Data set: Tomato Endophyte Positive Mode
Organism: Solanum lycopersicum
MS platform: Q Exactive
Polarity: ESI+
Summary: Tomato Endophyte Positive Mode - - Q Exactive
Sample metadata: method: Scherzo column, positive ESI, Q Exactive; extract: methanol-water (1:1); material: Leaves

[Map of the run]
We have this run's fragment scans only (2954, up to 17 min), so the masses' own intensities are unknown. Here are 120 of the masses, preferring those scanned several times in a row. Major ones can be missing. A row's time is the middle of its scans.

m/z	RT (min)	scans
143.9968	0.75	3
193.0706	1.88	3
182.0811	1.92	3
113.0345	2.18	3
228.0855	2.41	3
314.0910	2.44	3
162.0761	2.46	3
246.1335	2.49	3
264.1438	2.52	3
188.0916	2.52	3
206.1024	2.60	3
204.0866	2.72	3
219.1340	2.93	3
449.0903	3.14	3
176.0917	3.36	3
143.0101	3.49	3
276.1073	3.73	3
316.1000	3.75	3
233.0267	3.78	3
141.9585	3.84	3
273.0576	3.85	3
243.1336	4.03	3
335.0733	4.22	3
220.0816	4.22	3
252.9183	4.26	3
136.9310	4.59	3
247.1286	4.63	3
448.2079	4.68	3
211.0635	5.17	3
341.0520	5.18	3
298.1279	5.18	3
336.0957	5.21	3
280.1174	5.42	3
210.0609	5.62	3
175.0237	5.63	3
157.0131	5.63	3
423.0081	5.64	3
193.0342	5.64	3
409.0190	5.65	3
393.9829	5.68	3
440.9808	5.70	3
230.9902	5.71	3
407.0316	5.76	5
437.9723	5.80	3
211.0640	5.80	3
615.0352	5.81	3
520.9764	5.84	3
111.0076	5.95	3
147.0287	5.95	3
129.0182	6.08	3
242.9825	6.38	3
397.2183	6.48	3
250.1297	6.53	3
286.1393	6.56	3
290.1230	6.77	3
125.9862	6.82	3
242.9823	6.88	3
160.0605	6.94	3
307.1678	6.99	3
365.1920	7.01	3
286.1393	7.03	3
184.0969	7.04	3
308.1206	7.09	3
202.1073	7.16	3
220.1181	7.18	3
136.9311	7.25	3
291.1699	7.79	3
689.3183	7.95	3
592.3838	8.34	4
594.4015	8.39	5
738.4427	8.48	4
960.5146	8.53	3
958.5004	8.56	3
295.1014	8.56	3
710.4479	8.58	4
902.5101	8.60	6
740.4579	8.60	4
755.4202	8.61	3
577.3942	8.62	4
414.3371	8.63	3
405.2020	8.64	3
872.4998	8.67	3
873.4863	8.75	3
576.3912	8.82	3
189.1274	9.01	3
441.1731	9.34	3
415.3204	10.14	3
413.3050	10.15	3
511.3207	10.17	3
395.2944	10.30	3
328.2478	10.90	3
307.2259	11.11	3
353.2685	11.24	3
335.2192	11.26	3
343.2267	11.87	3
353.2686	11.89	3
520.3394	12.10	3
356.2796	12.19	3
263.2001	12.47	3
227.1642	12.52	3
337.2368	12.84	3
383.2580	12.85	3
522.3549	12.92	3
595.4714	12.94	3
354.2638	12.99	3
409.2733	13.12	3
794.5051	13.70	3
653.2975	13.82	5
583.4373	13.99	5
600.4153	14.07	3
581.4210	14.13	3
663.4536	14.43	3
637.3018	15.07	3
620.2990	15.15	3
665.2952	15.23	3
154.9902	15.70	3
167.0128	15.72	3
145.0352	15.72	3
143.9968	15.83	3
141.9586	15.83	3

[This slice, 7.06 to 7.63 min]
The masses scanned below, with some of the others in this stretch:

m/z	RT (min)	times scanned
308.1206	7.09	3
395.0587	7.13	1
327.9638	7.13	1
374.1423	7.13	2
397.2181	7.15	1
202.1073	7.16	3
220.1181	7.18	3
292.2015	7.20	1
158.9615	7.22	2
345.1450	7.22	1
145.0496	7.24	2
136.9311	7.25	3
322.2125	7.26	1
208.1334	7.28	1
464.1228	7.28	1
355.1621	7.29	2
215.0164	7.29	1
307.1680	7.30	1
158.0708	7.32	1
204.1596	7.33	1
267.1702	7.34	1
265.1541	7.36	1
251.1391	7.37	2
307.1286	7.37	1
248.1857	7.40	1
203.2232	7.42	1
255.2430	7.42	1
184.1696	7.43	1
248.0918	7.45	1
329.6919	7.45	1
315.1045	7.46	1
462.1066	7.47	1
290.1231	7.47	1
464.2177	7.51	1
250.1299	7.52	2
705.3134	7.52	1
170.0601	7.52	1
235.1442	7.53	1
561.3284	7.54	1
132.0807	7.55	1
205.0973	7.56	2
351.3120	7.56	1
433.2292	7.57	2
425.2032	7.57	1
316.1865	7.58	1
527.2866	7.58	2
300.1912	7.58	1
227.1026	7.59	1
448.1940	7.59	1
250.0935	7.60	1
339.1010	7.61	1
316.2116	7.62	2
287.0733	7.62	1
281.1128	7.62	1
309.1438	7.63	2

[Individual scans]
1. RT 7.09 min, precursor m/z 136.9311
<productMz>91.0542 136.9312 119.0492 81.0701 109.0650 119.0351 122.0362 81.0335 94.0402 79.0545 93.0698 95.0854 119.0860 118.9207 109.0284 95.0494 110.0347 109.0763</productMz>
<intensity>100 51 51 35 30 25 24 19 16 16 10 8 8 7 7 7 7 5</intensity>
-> No formula scored well. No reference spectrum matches.

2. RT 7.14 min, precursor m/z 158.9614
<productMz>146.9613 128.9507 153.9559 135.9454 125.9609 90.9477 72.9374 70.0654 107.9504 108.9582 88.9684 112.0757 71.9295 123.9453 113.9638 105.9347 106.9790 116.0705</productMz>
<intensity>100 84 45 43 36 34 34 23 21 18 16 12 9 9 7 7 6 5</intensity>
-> Likely salt cluster ion. Estimated probability 0.80.

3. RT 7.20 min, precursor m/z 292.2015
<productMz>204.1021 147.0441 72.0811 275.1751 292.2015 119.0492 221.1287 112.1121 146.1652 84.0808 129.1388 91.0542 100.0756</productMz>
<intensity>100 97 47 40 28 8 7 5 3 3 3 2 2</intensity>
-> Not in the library, but it fragments like a known compound (NCCCCNCCCNC(=O)C=Cc1ccccc1) offset by +15.9949 = +O. 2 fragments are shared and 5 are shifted. Likely C16H25N3O2, observed as [M+H]+. Likely change: an extra oxygen (hydroxylated or oxidized form). The scaffold is a hypothesis.
Fragment ions:
292.2015 C16H26N3O2+ (precursor)
275.1751 C16H23N2O2+ loss of NH3
221.1287 C12H17N2O2+ loss of C4H9N
204.1021 C12H14NO2+ loss of C4H12N2
147.0441 C9H7O2+
119.0492 C8H7O+
112.1121 C7H14N+
72.0811 C4H10N+

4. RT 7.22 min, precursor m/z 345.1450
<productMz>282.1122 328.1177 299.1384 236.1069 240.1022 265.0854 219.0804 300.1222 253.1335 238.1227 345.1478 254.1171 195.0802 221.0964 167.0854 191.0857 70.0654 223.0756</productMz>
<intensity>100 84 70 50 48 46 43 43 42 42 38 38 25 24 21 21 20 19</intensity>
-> Likely formula C18H20N2O5 ([M+H]+, ion C18H21N2O5+). Estimated probability 0.99.
Chance of each structure for C18H20N2O5 [M+H]+:
NC(Cc1cccc(-c2cc(CC(N)C(=O)O)ccc2O)c1)C(=O)O (in silico), p=0.09
NC(Cc1ccccc1-c1cc(O)ccc1CC(N)C(=O)O)C(=O)O, p=0.04
NC(Cc1ccc(-c2cc(CC(N)C(=O)O)ccc2O)cc1)C(=O)O (in silico), p=0.03
not listed, p=0.84
Fragment ions:
345.1478 C18H21N2O5+ (precursor)
328.1177 C18H18NO5+ loss of NH3
300.1222 C17H18NO4+ loss of CH3NO
299.1384 C17H19N2O3+ loss of CH2O2
282.1122 C17H16NO3+ loss of CH5NO2
265.0854 C17H13O3+
254.1171 C16H16NO2+ loss of C2H5NO3
253.1335 C16H17N2O+ loss of C2H4O4
240.1022 C15H14NO2+
238.1227 C16H16NO+
236.1069 C16H14NO+
223.0756 C15H11O2+
221.0964 C16H13O+
219.0804 C16H11O+
195.0802 C14H11O+
191.0857 C15H11+
167.0854 C13H11+
70.0654 C4H8N+

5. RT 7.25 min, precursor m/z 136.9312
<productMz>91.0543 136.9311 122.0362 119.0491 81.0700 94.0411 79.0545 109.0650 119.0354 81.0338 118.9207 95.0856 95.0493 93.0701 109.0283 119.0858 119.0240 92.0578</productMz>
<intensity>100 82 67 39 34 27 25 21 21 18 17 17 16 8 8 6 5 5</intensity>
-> Mass differences fit H2O to 118.9207. No formula scored well. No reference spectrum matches.

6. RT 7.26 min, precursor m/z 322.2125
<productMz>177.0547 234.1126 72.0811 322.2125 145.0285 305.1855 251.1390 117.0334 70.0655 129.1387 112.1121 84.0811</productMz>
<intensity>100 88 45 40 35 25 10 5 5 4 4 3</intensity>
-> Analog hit: a known compound | NCCCCNCCCNC(=O)C=Cc1ccccc1 | [M+H]+ | delta +46.0055 | +CH2O2. 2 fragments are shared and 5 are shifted. Likely C17H27N3O3, observed as [M+H]+. Treat the relationship as a lead only.
Fragment ions:
322.2125 C17H28N3O3+ (precursor)
305.1855 C17H25N2O3+ loss of NH3
251.1390 C13H19N2O3+ loss of C4H9N
234.1126 C13H16NO3+ loss of C4H12N2
177.0547 C10H9O3+
112.1121 C7H14N+
72.0811 C4H10N+

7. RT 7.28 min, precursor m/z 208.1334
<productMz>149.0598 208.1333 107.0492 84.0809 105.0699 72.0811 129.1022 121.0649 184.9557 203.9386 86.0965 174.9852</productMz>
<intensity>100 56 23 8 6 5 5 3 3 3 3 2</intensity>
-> The ion is C12H18NO2+. Estimated probability 0.99.
Chance of each structure:
C[N+](C)(C)Cc1ccc(CC(=O)O)cc1 as [M]+ (in silico), p=0.10
Phenylalanine betaine, C[N+](C)(C)C(Cc1ccccc1)C(=O)[O-] as [M]+, p=0.05
not listed, p=0.85
Fragment ions:
208.1333 C12H18NO2+ (precursor)
149.0598 C9H9O2+ loss of C3H9N
107.0492 C7H7O+
105.0699 C8H9+
84.0809 C5H10N+
72.0811 C4H10N+

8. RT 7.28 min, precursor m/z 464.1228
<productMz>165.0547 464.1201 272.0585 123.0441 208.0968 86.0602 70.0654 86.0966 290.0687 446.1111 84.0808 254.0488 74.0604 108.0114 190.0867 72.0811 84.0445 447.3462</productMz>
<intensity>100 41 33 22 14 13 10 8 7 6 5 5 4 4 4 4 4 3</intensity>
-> Fragments with one fitting formula: 123.0441 C7H7O2+, 86.0966 C5H12N+, 86.0602 C4H8NO+, 70.0654 C4H8N+. Candidate ion formulas, none certain: C18H26NO11S+, score 0.13. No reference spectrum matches.

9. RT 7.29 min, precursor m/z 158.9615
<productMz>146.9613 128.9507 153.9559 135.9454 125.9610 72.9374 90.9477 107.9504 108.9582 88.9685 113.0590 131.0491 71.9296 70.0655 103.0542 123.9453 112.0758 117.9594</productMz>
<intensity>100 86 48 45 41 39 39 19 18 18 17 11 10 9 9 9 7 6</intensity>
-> Likely salt cluster ion. Estimated probability 0.80.

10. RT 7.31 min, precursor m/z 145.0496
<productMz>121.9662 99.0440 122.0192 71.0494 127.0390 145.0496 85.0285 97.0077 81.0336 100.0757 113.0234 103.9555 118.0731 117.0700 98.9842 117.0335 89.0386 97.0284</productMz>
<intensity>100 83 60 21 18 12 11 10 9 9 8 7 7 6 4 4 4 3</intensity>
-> The ion is C6H9O4+.

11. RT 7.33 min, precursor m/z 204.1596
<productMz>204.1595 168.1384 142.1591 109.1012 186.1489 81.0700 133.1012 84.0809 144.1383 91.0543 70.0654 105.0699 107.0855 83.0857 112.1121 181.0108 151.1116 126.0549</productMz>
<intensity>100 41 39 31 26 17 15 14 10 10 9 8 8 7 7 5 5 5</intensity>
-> The ion is C10H22NO3+. Estimated probability 0.99.
Fragment ions:
204.1595 C10H22NO3+ (precursor)
186.1489 C10H20NO2+ loss of H2O
168.1384 C10H18NO+ loss of 2 H2O
151.1116 C10H15O+ loss of 2 H2O + NH3
144.1383 C8H18NO+ loss of C2H4O2
142.1591 C9H20N+ loss of CH2O3
133.1012 C10H13+
112.1121 C7H14N+ loss of C3H8O3
109.1012 C8H13+
107.0855 C8H11+
105.0699 C8H9+
91.0543 C7H7+
84.0809 C5H10N+
83.0857 C6H11+
81.0700 C6H9+
70.0654 C4H8N+

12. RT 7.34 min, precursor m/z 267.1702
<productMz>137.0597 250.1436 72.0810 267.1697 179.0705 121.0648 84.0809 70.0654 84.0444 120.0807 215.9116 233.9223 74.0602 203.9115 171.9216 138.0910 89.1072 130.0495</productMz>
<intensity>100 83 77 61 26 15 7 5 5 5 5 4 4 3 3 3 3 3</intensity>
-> Likely formula C14H22N2O3 ([M+H]+, ion C14H23N2O3+). Estimated probability 0.98. Class: Phenols.
Chance of each structure for C14H22N2O3 [M+H]+:
COc1cc(CCC(=O)NCCCCN)ccc1O, p=0.58
not listed, p=0.42
Fragment ions:
267.1697 C14H23N2O3+ (precursor)
250.1436 C14H20NO3+ loss of NH3
179.0705 C10H11O3+ loss of C4H12N2
137.0597 C8H9O2+
121.0648 C8H9O+
120.0807 C8H10N+
84.0809 C5H10N+
84.0444 C4H6NO+
72.0810 C4H10N+
70.0654 C4H8N+

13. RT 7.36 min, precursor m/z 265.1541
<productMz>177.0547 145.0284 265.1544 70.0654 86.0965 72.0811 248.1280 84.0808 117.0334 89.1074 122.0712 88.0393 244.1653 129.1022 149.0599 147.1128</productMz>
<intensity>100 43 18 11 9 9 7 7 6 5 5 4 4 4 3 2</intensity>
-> [M+H]+ of C14H20N2O3. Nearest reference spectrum Feruloylputrescine, O=C(C=Cc1ccc(O)c(OC)c1)NCCCCN; the fit is partial, so an isomer is as likely. Compound class: Cinnamic acids and derivatives.
Fragment ions:
265.1544 C14H21N2O3+ (precursor)
248.1280 C14H18NO3+ loss of NH3
177.0547 C10H9O3+ loss of C4H12N2
145.0284 C9H5O2+
117.0334 C8H5O+
89.1074 C4H13N2+
72.0811 C4H10N+

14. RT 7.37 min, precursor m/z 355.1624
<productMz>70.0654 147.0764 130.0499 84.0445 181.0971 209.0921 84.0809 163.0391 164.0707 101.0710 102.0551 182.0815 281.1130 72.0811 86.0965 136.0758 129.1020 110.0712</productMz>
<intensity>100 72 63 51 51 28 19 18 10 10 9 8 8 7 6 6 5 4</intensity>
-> Likely formula C15H22N4O6 ([M+H]+, ion C15H23N4O6+). Estimated probability 0.92.
Chance of each structure:
Glu-Pro-Gln, NC(=O)CCC(NC(=O)C1CCCN1C(=O)C(N)CCC(=O)O)C(=O)O as [M+H-H2O]+, p=0.19
NC(=O)CCC(NC(=O)C1CCCN1C(=O)C1CCC(=O)N1)C(=O)O as [M+H]+ (in silico), p=0.15
not listed, p=0.66
Fragment ions:
281.1130 C13H17N2O5+ loss of C2H6N2O
209.0921 C10H13N2O3+
182.0815 C9H12NO3+
181.0971 C9H13N2O2+
164.0707 C9H10NO2+
163.0391 C9H7O3+
147.0764 C5H11N2O3+
136.0758 C8H10NO+
130.0499 C5H8NO3+
129.1020 C6H13N2O+
110.0712 C5H8N3+
102.0551 C4H8NO2+
101.0710 C4H9N2O+
86.0965 C5H12N+
84.0809 C5H10N+
84.0445 C4H6NO+
72.0811 C4H10N+
70.0654 C4H8N+

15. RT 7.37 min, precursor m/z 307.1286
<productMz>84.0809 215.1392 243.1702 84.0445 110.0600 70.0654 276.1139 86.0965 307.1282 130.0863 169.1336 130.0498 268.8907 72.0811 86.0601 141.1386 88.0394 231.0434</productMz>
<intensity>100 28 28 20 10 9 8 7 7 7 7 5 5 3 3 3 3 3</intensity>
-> Tentative composition C15H19N2O5+. Estimated probability 0.53.
Fragment ions:
307.1282 C15H19N2O5+ (precursor)
130.0863 C6H12NO2+
130.0498 C5H8NO3+
110.0600 C6H8NO+
86.0965 C5H12N+
84.0809 C5H10N+
84.0445 C4H6NO+
70.0654 C4H8N+

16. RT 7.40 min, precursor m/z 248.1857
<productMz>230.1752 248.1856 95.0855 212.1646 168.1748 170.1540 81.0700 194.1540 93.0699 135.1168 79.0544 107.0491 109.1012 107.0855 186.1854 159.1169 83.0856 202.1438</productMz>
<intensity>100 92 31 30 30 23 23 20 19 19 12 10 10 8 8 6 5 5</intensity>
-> Likely formula C12H25NO4 ([M+H]+, ion C12H26NO4+). Estimated probability 0.99.
Fragment ions:
248.1856 C12H26NO4+ (precursor)
230.1752 C12H24NO3+ loss of H2O
212.1646 C12H22NO2+ loss of 2 H2O
202.1438 C10H20NO3+ loss of C2H6O
194.1540 C12H20NO+ loss of 3 H2O
186.1854 C11H24NO+ loss of CH2O3
170.1540 C10H20NO+ loss of C2H6O3
168.1748 C11H22N+ loss of CH4O4
159.1169 C12H15+
135.1168 C10H15+
109.1012 C8H13+
107.0855 C8H11+
107.0491 C7H7O+
95.0855 C7H11+
93.0699 C7H9+
83.0856 C6H11+
81.0700 C6H9+
79.0544 C6H7+

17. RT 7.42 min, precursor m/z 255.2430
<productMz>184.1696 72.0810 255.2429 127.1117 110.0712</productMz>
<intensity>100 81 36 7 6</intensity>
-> The ion is C15H31N2O+. Estimated probability 0.99.
Chance of each structure for C15H30N2O [M+H]+:
CCCCCCCC(=O)NCCCN1CCCC1 (in silico), p=0.15
not listed, p=0.85
Fragment ions:
255.2429 C15H31N2O+ (precursor)
184.1696 C11H22NO+ loss of C4H9N
127.1117 C8H15O+
72.0810 C4H10N+

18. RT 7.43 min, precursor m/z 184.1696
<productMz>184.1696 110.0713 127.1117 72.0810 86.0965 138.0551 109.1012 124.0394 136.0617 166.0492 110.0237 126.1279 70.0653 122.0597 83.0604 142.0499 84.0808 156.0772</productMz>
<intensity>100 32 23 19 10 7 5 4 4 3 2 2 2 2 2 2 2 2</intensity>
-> Likely formula C11H21NO ([M+H]+, ion C11H22NO+). Estimated probability 0.79.
Fragment ions:
184.1696 C11H22NO+ (precursor)
127.1117 C8H15O+ loss of C3H7N
126.1279 C8H16N+ loss of C3H6O
109.1012 C8H13+ loss of C3H9NO
86.0965 C5H12N+ loss of C6H10O
84.0808 C5H10N+
72.0810 C4H10N+
70.0653 C4H8N+

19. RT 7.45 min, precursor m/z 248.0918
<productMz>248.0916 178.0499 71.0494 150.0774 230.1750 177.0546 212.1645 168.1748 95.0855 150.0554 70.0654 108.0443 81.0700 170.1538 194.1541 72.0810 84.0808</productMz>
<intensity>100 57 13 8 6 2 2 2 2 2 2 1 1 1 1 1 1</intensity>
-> Candidate ion formulas, none certain: C13H14NO4+, score 0.60. Top candidate: [M+H]+ of C13H13NO4. Assuming C13H14NO4+: fragments: 178.0499 C9H8NO3+, 71.0494 C4H7O+. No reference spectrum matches.

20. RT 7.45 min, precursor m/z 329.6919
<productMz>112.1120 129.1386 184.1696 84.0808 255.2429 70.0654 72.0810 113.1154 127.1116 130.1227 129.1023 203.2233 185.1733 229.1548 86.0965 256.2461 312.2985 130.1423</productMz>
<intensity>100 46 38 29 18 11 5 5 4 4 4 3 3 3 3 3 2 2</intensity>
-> Fragments with one fitting formula: 129.1386 C7H17N2+, 112.1120 C7H14N+, 84.0808 C5H10N+, 72.0810 C4H10N+, 70.0654 C4H8N+. Often a marker: 84.0808 (lysine or pipecolate immonium); isomers are possible. No formula scored well. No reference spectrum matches.

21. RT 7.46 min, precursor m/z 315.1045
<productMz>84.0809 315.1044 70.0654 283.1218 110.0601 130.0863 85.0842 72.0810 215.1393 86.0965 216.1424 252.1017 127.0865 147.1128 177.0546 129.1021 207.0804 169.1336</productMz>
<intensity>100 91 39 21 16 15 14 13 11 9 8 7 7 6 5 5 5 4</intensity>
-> Fragments with one fitting formula: 147.1128 C6H15N2O2+, 130.0863 C6H12NO2+, 127.0865 C6H11N2O+, 110.0601 C6H8NO+, 86.0965 C5H12N+, 84.0809 C5H10N+, 72.0810 C4H10N+, 70.0654 C4H8N+. Often a marker: 84.0809 (lysine or pipecolate immonium), 70.0654 (proline immonium); isomers are possible. Candidate ion formulas, none certain: C10H15N6O6+, score 0.18. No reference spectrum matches.

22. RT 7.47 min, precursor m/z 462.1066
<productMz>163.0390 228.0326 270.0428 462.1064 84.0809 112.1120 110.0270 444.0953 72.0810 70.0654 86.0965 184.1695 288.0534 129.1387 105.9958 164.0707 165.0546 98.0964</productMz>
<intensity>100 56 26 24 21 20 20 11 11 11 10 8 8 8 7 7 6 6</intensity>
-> Likely formula C18H23NO11S ([M+H]+, ion C18H24NO11S+). Estimated probability 0.89.
Fragment ions:
462.1064 C18H24NO11S+ (precursor)
444.0953 C18H22NO10S+ loss of H2O
288.0534 C11H14NO6S+
270.0428 C11H12NO5S+
228.0326 C9H10NO4S+
165.0546 C9H9O3+
164.0707 C9H10NO2+
163.0390 C9H7O3+
112.1120 C7H14N+
110.0270 C2H8NO2S+
105.9958 C2H4NO2S+
98.0964 C6H12N+
86.0965 C5H12N+
84.0809 C5H10N+
72.0810 C4H10N+
70.0654 C4H8N+

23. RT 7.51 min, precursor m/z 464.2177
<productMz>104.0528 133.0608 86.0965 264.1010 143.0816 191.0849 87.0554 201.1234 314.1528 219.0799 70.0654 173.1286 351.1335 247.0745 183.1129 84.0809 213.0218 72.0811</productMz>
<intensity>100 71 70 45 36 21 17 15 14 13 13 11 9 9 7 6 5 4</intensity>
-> Likely formula C18H33N5O7S ([M+H]+, ion C18H34N5O7S+). Estimated probability 0.98. Class: Polypeptides.
Chance of each structure for C18H33N5O7S [M+H]+:
CCC(C)C(N)C(=O)NC(CO)C(=O)NC(CCSC)C(=O)NC(CC(N)=O)C(=O)O (in silico), p=0.13
not listed, p=0.87
Fragment ions:
351.1335 C12H23N4O6S+
314.1528 C14H24N3O3S+
264.1010 C9H18N3O4S+
213.0218 C9H9O4S+
201.1234 C9H17N2O3+
183.1129 C9H15N2O2+
173.1286 C8H17N2O2+
143.0816 C6H11N2O2+
133.0608 C4H9N2O3+
104.0528 C4H10NS+
87.0554 C3H7N2O+
86.0965 C5H12N+
84.0809 C5H10N+
70.0654 C4H8N+

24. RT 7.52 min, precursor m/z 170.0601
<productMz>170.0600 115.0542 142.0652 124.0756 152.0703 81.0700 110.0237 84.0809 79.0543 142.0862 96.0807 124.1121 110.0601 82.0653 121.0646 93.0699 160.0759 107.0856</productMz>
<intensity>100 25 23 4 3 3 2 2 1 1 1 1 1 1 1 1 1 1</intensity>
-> The ion is C11H8NO+. Estimated probability 1.00.
Fragment ions:
170.0600 C11H8NO+ (precursor)
142.0652 C10H8N+ loss of CO
115.0542 C9H7+ loss of C2HNO

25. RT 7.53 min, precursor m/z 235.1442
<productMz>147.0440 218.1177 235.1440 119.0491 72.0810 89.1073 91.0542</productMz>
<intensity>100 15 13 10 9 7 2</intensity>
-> Tentative: Coumaroyl putrescin (C13H18N2O2, [M+H]+), NCCCCNC(=O)C=Cc1ccc(O)cc1, or a close isomer. Class: Cinnamic acids and derivatives.
Fragment ions:
235.1440 C13H19N2O2+ (precursor)
218.1177 C13H16NO2+ loss of NH3
147.0440 C9H7O2+ loss of C4H12N2
119.0491 C8H7O+
91.0542 C7H7+
89.1073 C4H13N2+

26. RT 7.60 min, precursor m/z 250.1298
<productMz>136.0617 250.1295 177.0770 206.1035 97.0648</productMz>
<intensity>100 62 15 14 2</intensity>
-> Likely formula C11H15N5O2 ([M+H]+, ion C11H16N5O2+). Estimated probability 0.95.
Fragment ions:
250.1295 C11H16N5O2+ (precursor)
206.1035 C9H12N5O+ loss of C2H4O
177.0770 C8H9N4O+ loss of C3H7NO
136.0617 C5H6N5+

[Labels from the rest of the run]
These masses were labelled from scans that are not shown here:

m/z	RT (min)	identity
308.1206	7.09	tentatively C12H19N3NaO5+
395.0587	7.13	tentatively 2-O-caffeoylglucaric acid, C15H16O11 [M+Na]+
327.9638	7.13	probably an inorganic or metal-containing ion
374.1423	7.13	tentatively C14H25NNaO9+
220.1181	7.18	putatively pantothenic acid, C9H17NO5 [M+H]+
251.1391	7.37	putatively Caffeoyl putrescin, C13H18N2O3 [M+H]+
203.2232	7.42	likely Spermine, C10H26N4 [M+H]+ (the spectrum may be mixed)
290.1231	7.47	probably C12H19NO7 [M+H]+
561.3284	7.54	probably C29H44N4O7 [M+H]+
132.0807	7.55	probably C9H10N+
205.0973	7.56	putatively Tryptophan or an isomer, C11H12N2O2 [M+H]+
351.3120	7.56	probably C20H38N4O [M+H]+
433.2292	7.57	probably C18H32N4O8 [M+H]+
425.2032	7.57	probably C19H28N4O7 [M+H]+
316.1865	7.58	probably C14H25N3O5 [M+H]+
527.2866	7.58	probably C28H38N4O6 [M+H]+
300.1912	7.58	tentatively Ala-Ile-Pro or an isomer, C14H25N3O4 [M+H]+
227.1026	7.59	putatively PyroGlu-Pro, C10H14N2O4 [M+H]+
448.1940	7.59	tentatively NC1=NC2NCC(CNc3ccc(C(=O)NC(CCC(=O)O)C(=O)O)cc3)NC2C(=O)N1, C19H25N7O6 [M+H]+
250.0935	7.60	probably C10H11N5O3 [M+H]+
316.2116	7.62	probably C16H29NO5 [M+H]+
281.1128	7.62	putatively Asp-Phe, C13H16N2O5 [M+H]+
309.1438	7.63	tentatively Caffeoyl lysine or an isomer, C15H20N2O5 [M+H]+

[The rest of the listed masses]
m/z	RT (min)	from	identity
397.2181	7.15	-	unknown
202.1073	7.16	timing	probably [M+H-H2O]+ of the molecule that gives 220.1181 (putatively pantothenic acid)
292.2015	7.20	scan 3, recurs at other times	probably C16H25N3O2 [M+H]+ (perhaps background, or a peak's tail)
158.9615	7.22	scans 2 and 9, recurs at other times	probably a salt cluster ion (perhaps background, or a peak's tail)
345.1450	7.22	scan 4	probably C18H20N2O5 [M+H]+
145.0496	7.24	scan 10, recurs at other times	probably C6H9O4+ (perhaps background, or a peak's tail)
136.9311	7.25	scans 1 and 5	unknown
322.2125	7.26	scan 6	probably C17H27N3O3 [M+H]+
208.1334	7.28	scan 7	C12H18NO2+
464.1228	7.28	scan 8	unknown
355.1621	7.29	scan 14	probably C15H22N4O6 [M+H]+
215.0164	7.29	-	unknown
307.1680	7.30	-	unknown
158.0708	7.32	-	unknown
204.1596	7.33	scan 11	C10H22NO3+
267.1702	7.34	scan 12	probably C14H22N2O3 [M+H]+
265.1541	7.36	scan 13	tentatively Feruloylputrescine or an isomer, C14H20N2O3 [M+H]+
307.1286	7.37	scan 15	tentatively C15H19N2O5+
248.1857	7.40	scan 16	probably C12H25NO4 [M+H]+
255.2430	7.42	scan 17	C15H31N2O+
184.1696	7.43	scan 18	probably C11H21NO [M+H]+
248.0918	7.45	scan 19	unknown
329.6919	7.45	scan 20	unknown
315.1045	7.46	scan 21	unknown
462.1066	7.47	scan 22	probably C18H23NO11S [M+H]+
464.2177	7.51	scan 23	probably C18H33N5O7S [M+H]+
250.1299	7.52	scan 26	probably C11H15N5O2 [M+H]+
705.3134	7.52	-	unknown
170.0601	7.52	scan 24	C11H8NO+
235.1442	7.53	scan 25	tentatively Coumaroyl putrescin or an isomer, C13H18N2O2 [M+H]+
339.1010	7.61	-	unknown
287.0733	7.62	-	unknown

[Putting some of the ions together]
- At 7.18 min, 2 masses probably come from one molecule, putatively pantothenic acid (C9H17NO5): 220.1181 [M+H]+ and 202.1073 [M+H-H2O]+.